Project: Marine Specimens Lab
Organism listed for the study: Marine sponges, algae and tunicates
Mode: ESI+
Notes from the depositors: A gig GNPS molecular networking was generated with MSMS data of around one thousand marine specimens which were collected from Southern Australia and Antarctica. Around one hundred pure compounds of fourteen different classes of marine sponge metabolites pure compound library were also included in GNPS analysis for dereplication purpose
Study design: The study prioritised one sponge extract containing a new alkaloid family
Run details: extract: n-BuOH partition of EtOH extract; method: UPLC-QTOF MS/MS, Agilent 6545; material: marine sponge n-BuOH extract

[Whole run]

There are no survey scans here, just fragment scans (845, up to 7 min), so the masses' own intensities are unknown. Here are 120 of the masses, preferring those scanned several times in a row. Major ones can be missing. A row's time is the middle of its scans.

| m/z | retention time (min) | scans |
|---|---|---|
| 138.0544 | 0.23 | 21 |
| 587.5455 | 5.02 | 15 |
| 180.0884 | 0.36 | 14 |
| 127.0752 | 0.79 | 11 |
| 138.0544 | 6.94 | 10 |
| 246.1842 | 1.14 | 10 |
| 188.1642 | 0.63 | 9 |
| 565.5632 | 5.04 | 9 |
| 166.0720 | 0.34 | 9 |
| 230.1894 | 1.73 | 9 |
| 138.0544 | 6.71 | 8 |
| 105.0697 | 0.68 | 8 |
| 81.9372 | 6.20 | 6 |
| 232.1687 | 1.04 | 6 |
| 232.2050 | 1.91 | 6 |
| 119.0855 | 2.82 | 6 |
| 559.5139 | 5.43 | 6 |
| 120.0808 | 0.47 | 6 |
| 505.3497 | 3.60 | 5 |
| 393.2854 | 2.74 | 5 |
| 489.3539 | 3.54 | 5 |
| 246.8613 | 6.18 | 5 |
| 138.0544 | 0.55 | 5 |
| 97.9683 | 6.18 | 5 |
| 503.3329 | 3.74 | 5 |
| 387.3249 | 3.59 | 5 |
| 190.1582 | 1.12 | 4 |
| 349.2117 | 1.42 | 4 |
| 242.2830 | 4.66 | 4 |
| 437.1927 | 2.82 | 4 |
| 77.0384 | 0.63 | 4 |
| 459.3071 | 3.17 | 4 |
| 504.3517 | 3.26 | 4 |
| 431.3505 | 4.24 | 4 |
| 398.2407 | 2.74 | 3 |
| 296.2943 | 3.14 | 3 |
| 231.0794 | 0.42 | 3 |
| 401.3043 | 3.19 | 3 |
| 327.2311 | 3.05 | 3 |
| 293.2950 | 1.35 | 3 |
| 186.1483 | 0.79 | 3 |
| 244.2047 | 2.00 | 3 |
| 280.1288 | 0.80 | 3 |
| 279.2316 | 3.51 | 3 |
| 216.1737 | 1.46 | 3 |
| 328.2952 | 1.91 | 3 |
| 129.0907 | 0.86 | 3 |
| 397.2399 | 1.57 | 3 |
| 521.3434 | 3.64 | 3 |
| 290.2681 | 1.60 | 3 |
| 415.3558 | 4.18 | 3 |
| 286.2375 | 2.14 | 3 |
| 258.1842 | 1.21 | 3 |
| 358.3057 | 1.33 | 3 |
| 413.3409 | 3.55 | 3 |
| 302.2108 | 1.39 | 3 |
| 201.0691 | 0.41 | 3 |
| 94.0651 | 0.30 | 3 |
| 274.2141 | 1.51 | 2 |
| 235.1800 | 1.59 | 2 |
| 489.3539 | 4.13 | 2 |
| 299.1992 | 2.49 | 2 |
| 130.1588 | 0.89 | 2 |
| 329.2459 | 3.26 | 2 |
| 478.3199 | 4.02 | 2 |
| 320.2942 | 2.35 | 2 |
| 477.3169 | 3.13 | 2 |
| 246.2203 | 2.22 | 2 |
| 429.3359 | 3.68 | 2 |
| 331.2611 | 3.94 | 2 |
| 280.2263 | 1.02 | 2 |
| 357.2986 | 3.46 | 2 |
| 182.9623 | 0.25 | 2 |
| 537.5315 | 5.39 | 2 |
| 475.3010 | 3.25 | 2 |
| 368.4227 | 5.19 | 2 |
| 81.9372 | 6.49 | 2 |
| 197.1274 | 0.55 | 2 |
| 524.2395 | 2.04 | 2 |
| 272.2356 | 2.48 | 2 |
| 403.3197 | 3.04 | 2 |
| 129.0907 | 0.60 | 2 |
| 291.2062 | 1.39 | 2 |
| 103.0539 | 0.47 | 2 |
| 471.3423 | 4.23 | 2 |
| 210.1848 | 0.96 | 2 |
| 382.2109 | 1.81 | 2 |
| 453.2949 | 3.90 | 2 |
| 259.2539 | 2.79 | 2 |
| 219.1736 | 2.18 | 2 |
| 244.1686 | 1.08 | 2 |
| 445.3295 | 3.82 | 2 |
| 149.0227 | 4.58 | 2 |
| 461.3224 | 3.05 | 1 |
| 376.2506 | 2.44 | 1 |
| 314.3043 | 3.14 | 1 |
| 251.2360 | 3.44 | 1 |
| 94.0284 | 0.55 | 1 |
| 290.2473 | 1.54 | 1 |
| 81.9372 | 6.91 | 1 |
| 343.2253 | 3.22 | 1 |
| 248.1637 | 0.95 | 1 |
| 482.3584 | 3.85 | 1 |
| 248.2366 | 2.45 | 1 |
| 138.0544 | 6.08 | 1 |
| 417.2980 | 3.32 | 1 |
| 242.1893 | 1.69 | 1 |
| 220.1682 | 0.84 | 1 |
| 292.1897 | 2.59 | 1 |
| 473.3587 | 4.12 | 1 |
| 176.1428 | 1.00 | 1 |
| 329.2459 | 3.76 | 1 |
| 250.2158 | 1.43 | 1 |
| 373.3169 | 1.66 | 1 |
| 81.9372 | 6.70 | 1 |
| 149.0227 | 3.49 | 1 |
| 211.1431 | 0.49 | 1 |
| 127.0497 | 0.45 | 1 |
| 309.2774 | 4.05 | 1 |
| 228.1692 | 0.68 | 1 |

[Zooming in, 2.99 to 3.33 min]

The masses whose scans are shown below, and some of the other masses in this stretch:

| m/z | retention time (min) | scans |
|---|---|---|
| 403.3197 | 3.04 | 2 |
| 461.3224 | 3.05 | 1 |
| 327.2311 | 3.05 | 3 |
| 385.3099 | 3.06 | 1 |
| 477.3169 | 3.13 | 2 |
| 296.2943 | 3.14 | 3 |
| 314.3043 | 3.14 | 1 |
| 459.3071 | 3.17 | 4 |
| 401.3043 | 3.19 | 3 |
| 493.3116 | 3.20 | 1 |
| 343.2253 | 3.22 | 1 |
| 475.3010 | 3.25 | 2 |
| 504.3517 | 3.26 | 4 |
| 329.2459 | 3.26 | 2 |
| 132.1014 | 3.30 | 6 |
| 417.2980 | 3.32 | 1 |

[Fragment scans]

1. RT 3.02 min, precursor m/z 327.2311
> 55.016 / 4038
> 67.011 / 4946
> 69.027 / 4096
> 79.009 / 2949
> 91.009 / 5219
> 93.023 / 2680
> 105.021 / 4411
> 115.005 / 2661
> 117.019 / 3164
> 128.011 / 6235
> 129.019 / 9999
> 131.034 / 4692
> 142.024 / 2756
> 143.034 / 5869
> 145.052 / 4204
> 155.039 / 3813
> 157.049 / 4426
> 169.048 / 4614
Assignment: Best ion formula, uncertain: C20H32NaO2+. This scan alone may not settle the call. Some main peaks are unassigned, so the spectrum may be mixed.

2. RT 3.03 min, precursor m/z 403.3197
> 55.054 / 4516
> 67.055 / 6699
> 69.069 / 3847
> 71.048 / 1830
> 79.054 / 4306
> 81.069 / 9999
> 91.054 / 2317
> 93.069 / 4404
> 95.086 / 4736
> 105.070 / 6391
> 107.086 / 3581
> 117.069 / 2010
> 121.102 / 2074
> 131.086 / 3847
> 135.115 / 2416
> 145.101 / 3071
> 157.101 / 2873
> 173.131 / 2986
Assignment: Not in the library, but it fragments like Ergosterol peroxide (CC(C)C(C)C=CC(C)C1CCC2C1(C)CCC1C23C=CC2(CC(O)CCC12C)OO3) offset by -26.0157 = -C2H2. Ion C26H43O3+, neutral C26H42O3. The link is tentative.
Annotated peaks: 55.054 C4H7+ | 67.055 C5H7+ | 69.069 C5H9+ | 71.048 C4H7O+ | 79.054 C6H7+ | 81.069 C6H9+ | 91.054 C7H7+ | 93.069 C7H9+ | 95.086 C7H11+ | 105.070 C8H9+ | 107.086 C8H11+ | 117.069 C9H9+ | 121.102 C9H13+ | 131.086 C10H11+ | 135.115 C10H15+ | 145.101 C11H13+ | 157.101 C12H13+

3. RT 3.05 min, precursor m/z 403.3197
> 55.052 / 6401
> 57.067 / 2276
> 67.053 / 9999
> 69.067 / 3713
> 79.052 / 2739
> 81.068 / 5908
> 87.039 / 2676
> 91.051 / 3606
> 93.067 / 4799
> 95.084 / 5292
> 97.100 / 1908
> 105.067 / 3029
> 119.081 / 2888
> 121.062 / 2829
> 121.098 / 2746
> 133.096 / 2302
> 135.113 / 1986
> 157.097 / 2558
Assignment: Best ion formula, uncertain: C26H43O3+. Some main peaks are unassigned, so the spectrum may be mixed.

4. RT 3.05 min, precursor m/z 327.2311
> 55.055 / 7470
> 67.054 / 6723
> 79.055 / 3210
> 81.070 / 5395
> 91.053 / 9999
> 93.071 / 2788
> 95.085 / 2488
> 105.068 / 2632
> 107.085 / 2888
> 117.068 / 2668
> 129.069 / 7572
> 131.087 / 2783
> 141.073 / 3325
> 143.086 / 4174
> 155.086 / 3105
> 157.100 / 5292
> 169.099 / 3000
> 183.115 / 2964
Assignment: Best ion formula, uncertain: C22H31O2+. (p = 0.60).
Annotated peaks: 55.055 C4H7+ | 67.054 C5H7+ | 79.055 C6H7+ | 81.070 C6H9+ | 91.053 C7H7+ | 93.071 C7H9+ | 95.085 C7H11+ | 107.085 C8H11+ | 117.068 C9H9+ | 129.069 C10H9+ | 131.087 C10H11+ | 143.086 C11H11+ | 155.086 C12H11+ | 157.100 C12H13+ | 183.115 C14H15+

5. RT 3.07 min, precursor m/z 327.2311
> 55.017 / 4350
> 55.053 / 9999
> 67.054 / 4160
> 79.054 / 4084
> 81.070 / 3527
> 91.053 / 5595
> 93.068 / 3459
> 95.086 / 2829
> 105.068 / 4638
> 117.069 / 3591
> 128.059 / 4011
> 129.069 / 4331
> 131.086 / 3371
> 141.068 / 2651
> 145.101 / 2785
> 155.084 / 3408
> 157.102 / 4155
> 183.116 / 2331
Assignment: Best ion formula, uncertain: C20H32NaO2+. This scan alone may not settle the call. (p = 0.74).
Annotated peaks: 55.017 C3H3O+ | 55.053 C4H7+ | 67.054 C5H7+ | 79.054 C6H7+ | 81.070 C6H9+ | 95.086 C7H11+ | 117.069 C9H9+ | 129.069 C10H9+ | 131.086 C10H11+ | 145.101 C11H13+ | 157.102 C12H13+

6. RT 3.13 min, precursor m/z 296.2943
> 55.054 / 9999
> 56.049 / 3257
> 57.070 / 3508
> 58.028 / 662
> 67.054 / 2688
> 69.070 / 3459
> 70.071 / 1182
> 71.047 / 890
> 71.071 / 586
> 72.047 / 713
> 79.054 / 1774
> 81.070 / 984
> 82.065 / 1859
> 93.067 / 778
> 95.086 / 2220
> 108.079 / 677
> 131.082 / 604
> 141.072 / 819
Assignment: Best ion formula, uncertain: C19H38NO+. (p = 0.60).
Annotated peaks: 55.054 C4H7+ | 56.049 C3H6N+ | 57.070 C4H9+ | 58.028 C2H4NO+ | 67.054 C5H7+ | 69.070 C5H9+ | 79.054 C6H7+ | 81.070 C6H9+ | 82.065 C5H8N+ | 95.086 C7H11+

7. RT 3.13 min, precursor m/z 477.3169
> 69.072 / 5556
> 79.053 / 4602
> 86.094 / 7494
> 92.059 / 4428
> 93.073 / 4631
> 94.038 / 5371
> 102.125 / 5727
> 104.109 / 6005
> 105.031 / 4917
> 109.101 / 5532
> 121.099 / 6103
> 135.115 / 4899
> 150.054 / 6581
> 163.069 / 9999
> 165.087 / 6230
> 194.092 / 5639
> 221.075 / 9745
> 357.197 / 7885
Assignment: Fragments with one fitting formula: 109.101 C8H13+. Formula: undetermined. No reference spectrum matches.

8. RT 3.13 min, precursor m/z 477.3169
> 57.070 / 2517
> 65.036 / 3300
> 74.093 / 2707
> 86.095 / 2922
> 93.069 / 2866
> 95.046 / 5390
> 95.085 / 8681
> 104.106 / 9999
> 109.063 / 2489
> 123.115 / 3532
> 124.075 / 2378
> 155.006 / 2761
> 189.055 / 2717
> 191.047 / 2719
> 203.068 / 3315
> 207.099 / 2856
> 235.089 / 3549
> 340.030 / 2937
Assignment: Fragments with one fitting formula: 104.106 C5H14NO+, 86.095 C5H12N+, 57.070 C4H9+. Formula: undetermined. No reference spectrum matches.

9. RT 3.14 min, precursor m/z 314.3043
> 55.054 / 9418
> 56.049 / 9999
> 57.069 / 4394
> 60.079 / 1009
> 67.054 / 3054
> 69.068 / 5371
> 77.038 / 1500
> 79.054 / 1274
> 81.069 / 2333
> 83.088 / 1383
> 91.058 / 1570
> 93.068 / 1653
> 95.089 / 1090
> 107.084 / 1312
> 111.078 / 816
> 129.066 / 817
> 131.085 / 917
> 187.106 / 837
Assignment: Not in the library, but it fragments like SPB 18:1;O2 offset by +14.0157 = +CH2. That gives C19H39NO2 ([M+H]+). The scaffold is a hypothesis.
Annotated peaks: 55.054 C4H7+ | 56.049 C3H6N+ | 57.069 C4H9+ | 67.054 C5H7+ | 69.068 C5H9+ | 79.054 C6H7+ | 81.069 C6H9+ | 93.068 C7H9+ | 107.084 C8H11+

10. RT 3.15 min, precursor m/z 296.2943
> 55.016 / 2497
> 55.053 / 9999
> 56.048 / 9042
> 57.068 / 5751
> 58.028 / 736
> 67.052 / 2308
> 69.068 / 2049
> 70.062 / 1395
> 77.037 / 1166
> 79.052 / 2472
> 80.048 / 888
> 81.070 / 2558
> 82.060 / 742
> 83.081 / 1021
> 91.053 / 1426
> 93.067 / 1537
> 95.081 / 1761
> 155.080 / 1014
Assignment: Elutes with scan 9, and the two masses fit one molecule, C19H39NO2, as [M+H]+ there and [M+H-H2O]+ here. So this ion is probably C19H38NO+.
Annotated peaks: 55.053 C4H7+ | 56.048 C3H6N+ | 58.028 C2H4NO+ | 77.037 C6H5+ | 80.048 C5H6N+ | 81.070 C6H9+ | 91.053 C7H7+

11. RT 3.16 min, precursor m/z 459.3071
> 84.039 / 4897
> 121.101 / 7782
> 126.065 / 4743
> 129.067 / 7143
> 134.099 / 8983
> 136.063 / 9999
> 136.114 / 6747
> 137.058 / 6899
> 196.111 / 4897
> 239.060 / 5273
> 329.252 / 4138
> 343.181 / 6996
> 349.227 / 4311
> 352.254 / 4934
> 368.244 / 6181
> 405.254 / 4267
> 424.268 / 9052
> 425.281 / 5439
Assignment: Neutral losses: H2O + NH3 to 424.268, C3H9NO2 to 368.244. Fragments with one fitting formula: 121.101 C9H13+. Formula: undetermined. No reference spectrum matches.

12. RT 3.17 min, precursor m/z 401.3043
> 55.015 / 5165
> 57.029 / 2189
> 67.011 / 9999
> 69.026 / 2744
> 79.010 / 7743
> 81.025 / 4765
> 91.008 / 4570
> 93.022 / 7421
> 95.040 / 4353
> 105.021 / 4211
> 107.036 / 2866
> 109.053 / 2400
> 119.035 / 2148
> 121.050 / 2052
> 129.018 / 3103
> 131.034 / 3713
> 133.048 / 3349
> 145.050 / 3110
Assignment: Best ion formula, uncertain: C26H41O3+. This scan alone may not settle the call. Some main peaks are unassigned, so the spectrum may be mixed.

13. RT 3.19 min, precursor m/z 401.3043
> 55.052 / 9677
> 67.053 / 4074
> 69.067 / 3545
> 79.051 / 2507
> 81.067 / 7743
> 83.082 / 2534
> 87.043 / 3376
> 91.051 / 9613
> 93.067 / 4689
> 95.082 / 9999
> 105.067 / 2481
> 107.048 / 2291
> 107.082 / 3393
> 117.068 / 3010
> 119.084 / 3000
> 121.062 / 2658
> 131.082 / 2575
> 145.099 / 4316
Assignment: Composition C26H41O3+; not identified further. Some main peaks are unassigned, so the spectrum may be mixed.

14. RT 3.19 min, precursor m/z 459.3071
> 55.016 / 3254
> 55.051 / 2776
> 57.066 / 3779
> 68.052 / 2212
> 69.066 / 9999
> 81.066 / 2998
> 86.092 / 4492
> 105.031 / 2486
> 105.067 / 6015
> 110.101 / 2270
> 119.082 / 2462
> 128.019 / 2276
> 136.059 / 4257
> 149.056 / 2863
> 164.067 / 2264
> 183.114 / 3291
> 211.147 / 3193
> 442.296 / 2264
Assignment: Formula: undetermined. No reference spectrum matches.

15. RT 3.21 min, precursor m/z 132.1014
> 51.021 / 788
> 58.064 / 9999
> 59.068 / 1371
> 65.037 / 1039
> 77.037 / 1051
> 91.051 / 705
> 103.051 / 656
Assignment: Likely formula C6H13NO2 ([M+H]+, ion C6H14NO2+). This scan alone may not settle the call. (p = 0.82).
Annotated peaks: 58.064 C3H8N+

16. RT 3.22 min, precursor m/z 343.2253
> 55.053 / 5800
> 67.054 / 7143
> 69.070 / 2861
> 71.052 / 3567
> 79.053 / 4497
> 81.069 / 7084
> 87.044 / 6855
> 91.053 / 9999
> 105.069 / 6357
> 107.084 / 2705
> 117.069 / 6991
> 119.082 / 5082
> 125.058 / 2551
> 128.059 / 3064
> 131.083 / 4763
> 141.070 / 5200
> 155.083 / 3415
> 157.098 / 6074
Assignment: Composition C22H31O3+; not identified further. (p = 0.99).
Annotated peaks: 55.053 C4H7+ | 67.054 C5H7+ | 69.070 C5H9+ | 79.053 C6H7+ | 81.069 C6H9+ | 87.044 C4H7O2+ | 91.053 C7H7+ | 105.069 C8H9+ | 117.069 C9H9+ | 141.070 C11H9+

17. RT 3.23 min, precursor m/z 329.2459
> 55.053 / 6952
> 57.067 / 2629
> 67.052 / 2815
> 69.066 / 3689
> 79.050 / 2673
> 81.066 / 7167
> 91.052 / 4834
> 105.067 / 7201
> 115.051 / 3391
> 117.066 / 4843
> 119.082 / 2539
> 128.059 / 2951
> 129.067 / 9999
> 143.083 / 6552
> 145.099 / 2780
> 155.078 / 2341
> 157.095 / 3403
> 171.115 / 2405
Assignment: Best ion formula, uncertain: C22H33O2+. Some main peaks are unassigned, so the spectrum may be mixed.

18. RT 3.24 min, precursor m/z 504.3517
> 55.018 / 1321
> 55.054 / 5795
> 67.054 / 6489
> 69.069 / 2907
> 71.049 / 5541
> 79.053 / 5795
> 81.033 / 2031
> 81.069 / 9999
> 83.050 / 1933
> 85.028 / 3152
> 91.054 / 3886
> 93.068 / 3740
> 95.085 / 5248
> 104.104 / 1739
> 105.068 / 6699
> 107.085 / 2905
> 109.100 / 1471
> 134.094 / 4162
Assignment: Fragments with one fitting formula: 95.085 C7H11+, 91.054 C7H7+, 85.028 C4H5O2+, 83.050 C5H7O+, 69.069 C5H9+, 67.054 C5H7+, 55.054 C4H7+, 55.018 C3H3O+. Formula: undetermined. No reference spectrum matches.

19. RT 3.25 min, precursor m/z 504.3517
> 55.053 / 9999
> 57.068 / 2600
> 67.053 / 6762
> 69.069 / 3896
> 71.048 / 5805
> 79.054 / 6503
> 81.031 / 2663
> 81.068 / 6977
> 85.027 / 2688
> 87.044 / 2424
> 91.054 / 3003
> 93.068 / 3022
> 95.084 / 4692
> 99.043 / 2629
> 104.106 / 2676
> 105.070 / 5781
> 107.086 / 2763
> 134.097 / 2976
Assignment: Fragments with one fitting formula: 134.097 C9H12N+, 107.086 C8H11+, 105.070 C8H9+, 104.106 C5H14NO+, 91.054 C7H7+, 87.044 C4H7O2+, 69.069 C5H9+, 55.053 C4H7+. Formula: undetermined. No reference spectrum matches.

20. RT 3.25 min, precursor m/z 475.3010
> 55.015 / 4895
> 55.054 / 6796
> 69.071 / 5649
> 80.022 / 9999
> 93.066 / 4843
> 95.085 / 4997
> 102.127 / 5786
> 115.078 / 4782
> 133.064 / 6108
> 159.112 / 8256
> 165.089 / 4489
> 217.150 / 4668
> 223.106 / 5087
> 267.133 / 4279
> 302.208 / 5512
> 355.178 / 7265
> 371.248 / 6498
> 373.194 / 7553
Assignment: Fragments with one fitting formula: 102.127 C6H16N+, 69.071 C5H9+, 55.054 C4H7+. Formula: undetermined. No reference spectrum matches.

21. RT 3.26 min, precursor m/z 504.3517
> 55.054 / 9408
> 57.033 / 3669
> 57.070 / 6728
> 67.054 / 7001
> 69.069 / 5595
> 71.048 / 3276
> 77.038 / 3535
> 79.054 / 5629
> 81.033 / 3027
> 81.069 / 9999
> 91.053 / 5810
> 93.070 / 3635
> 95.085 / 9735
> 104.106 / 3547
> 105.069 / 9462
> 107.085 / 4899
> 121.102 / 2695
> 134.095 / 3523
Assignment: Formula candidates: C26H50NO8+ 0.52. Under C26H50NO8+: peaks explained: 134.095 C9H12N+, 121.102 C9H13+, 107.085 C8H11+, 105.069 C8H9+, 104.106 C5H14NO+, 95.085 C7H11+, 93.070 C7H9+, 91.053 C7H7+, 81.069 C6H9+, 81.033 C5H5O+, 79.054 C6H7+, 77.038 C6H5+, 71.048 C4H7O+, 69.069 C5H9+, 67.054 C5H7+, 57.070 C4H9+, 57.033 C3H5O+, 55.054 C4H7+. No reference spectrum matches.

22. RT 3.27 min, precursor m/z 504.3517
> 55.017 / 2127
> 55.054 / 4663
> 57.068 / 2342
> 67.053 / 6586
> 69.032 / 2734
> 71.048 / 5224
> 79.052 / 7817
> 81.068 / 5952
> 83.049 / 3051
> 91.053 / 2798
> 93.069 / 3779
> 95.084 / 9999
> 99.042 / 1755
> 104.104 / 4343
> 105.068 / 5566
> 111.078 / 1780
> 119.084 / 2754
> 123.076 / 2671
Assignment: Fragments with one fitting formula: 55.054 C4H7+, 55.017 C3H3O+. Formula: undetermined. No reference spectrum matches.

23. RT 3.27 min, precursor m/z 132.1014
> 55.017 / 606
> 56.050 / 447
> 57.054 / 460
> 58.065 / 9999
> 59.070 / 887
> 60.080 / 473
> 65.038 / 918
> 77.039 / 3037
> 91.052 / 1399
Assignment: Likely formula C6H13NO2 ([M+H]+, ion C6H14NO2+). (p = 0.72).
Ranked candidates: 0.32 Alanine betaine, CC(C(=O)[O-])[N+](C)(C)C as [M+H]+ | 0.07 (2-methoxy-2-oxoethyl)-trimethylazanium, COC(=O)C[N+](C)(C)C as [M]+ | 0.04 Beta-alanine betaine, C[N+](C)(C)CCC(=O)[O-] as [M+H]+ | 0.04 (3-hydroxy-2-oxopropyl)-trimethylazanium, C[N+](C)(C)CC(=O)CO as [M]+ | 0.53 none of these
Annotated peaks: 55.017 C3H3O+ | 56.050 C3H6N+ | 58.065 C3H8N+ | 60.080 C3H10N+ | 65.038 C5H5+

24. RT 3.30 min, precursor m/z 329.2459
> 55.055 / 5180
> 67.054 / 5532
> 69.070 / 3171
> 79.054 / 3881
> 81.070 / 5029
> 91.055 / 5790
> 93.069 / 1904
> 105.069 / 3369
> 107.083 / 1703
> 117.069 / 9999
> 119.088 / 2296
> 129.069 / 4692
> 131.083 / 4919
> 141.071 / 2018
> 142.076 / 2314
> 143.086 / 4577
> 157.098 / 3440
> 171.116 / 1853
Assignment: Composition C22H33O2+; not identified further. (p = 1.00).
Annotated peaks: 55.055 C4H7+ | 67.054 C5H7+ | 69.070 C5H9+ | 79.054 C6H7+ | 81.070 C6H9+ | 91.055 C7H7+ | 93.069 C7H9+ | 105.069 C8H9+ | 117.069 C9H9+ | 129.069 C10H9+ | 141.071 C11H9+ | 143.086 C11H11+ | 171.116 C13H15+

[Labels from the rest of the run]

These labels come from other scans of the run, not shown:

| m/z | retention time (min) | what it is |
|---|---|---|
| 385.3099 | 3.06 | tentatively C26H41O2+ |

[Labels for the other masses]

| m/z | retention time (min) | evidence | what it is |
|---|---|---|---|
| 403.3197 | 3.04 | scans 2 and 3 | C26H43O3+ |
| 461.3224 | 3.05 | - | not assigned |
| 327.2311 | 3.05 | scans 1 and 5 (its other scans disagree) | tentatively C20H32NaO2+ (the spectrum may be mixed) |
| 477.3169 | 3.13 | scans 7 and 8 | not assigned |
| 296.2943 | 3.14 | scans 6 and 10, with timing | probably [M+H-H2O]+ of the molecule that gives 314.3043 (C19H39NO2) |
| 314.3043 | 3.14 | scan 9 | probably C19H39NO2 [M+H]+ |
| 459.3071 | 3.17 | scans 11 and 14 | not assigned |
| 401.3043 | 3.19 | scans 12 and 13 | tentatively C26H41O3+ (the spectrum may be mixed) |
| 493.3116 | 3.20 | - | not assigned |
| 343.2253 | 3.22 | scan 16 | C22H31O3+ |
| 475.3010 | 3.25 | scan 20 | not assigned |
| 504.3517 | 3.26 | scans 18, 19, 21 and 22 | not assigned |
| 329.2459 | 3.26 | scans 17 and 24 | tentatively C22H33O2+ (the spectrum may be mixed) |
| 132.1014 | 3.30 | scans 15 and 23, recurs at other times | probably C6H13NO2 [M+H]+ (perhaps background, or a peak's tail) |
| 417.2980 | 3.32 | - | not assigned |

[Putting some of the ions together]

- At 3.14 min, 2 masses probably come from one molecule, C19H39NO2: 314.3043 [M+H]+ and 296.2943 [M+H-H2O]+.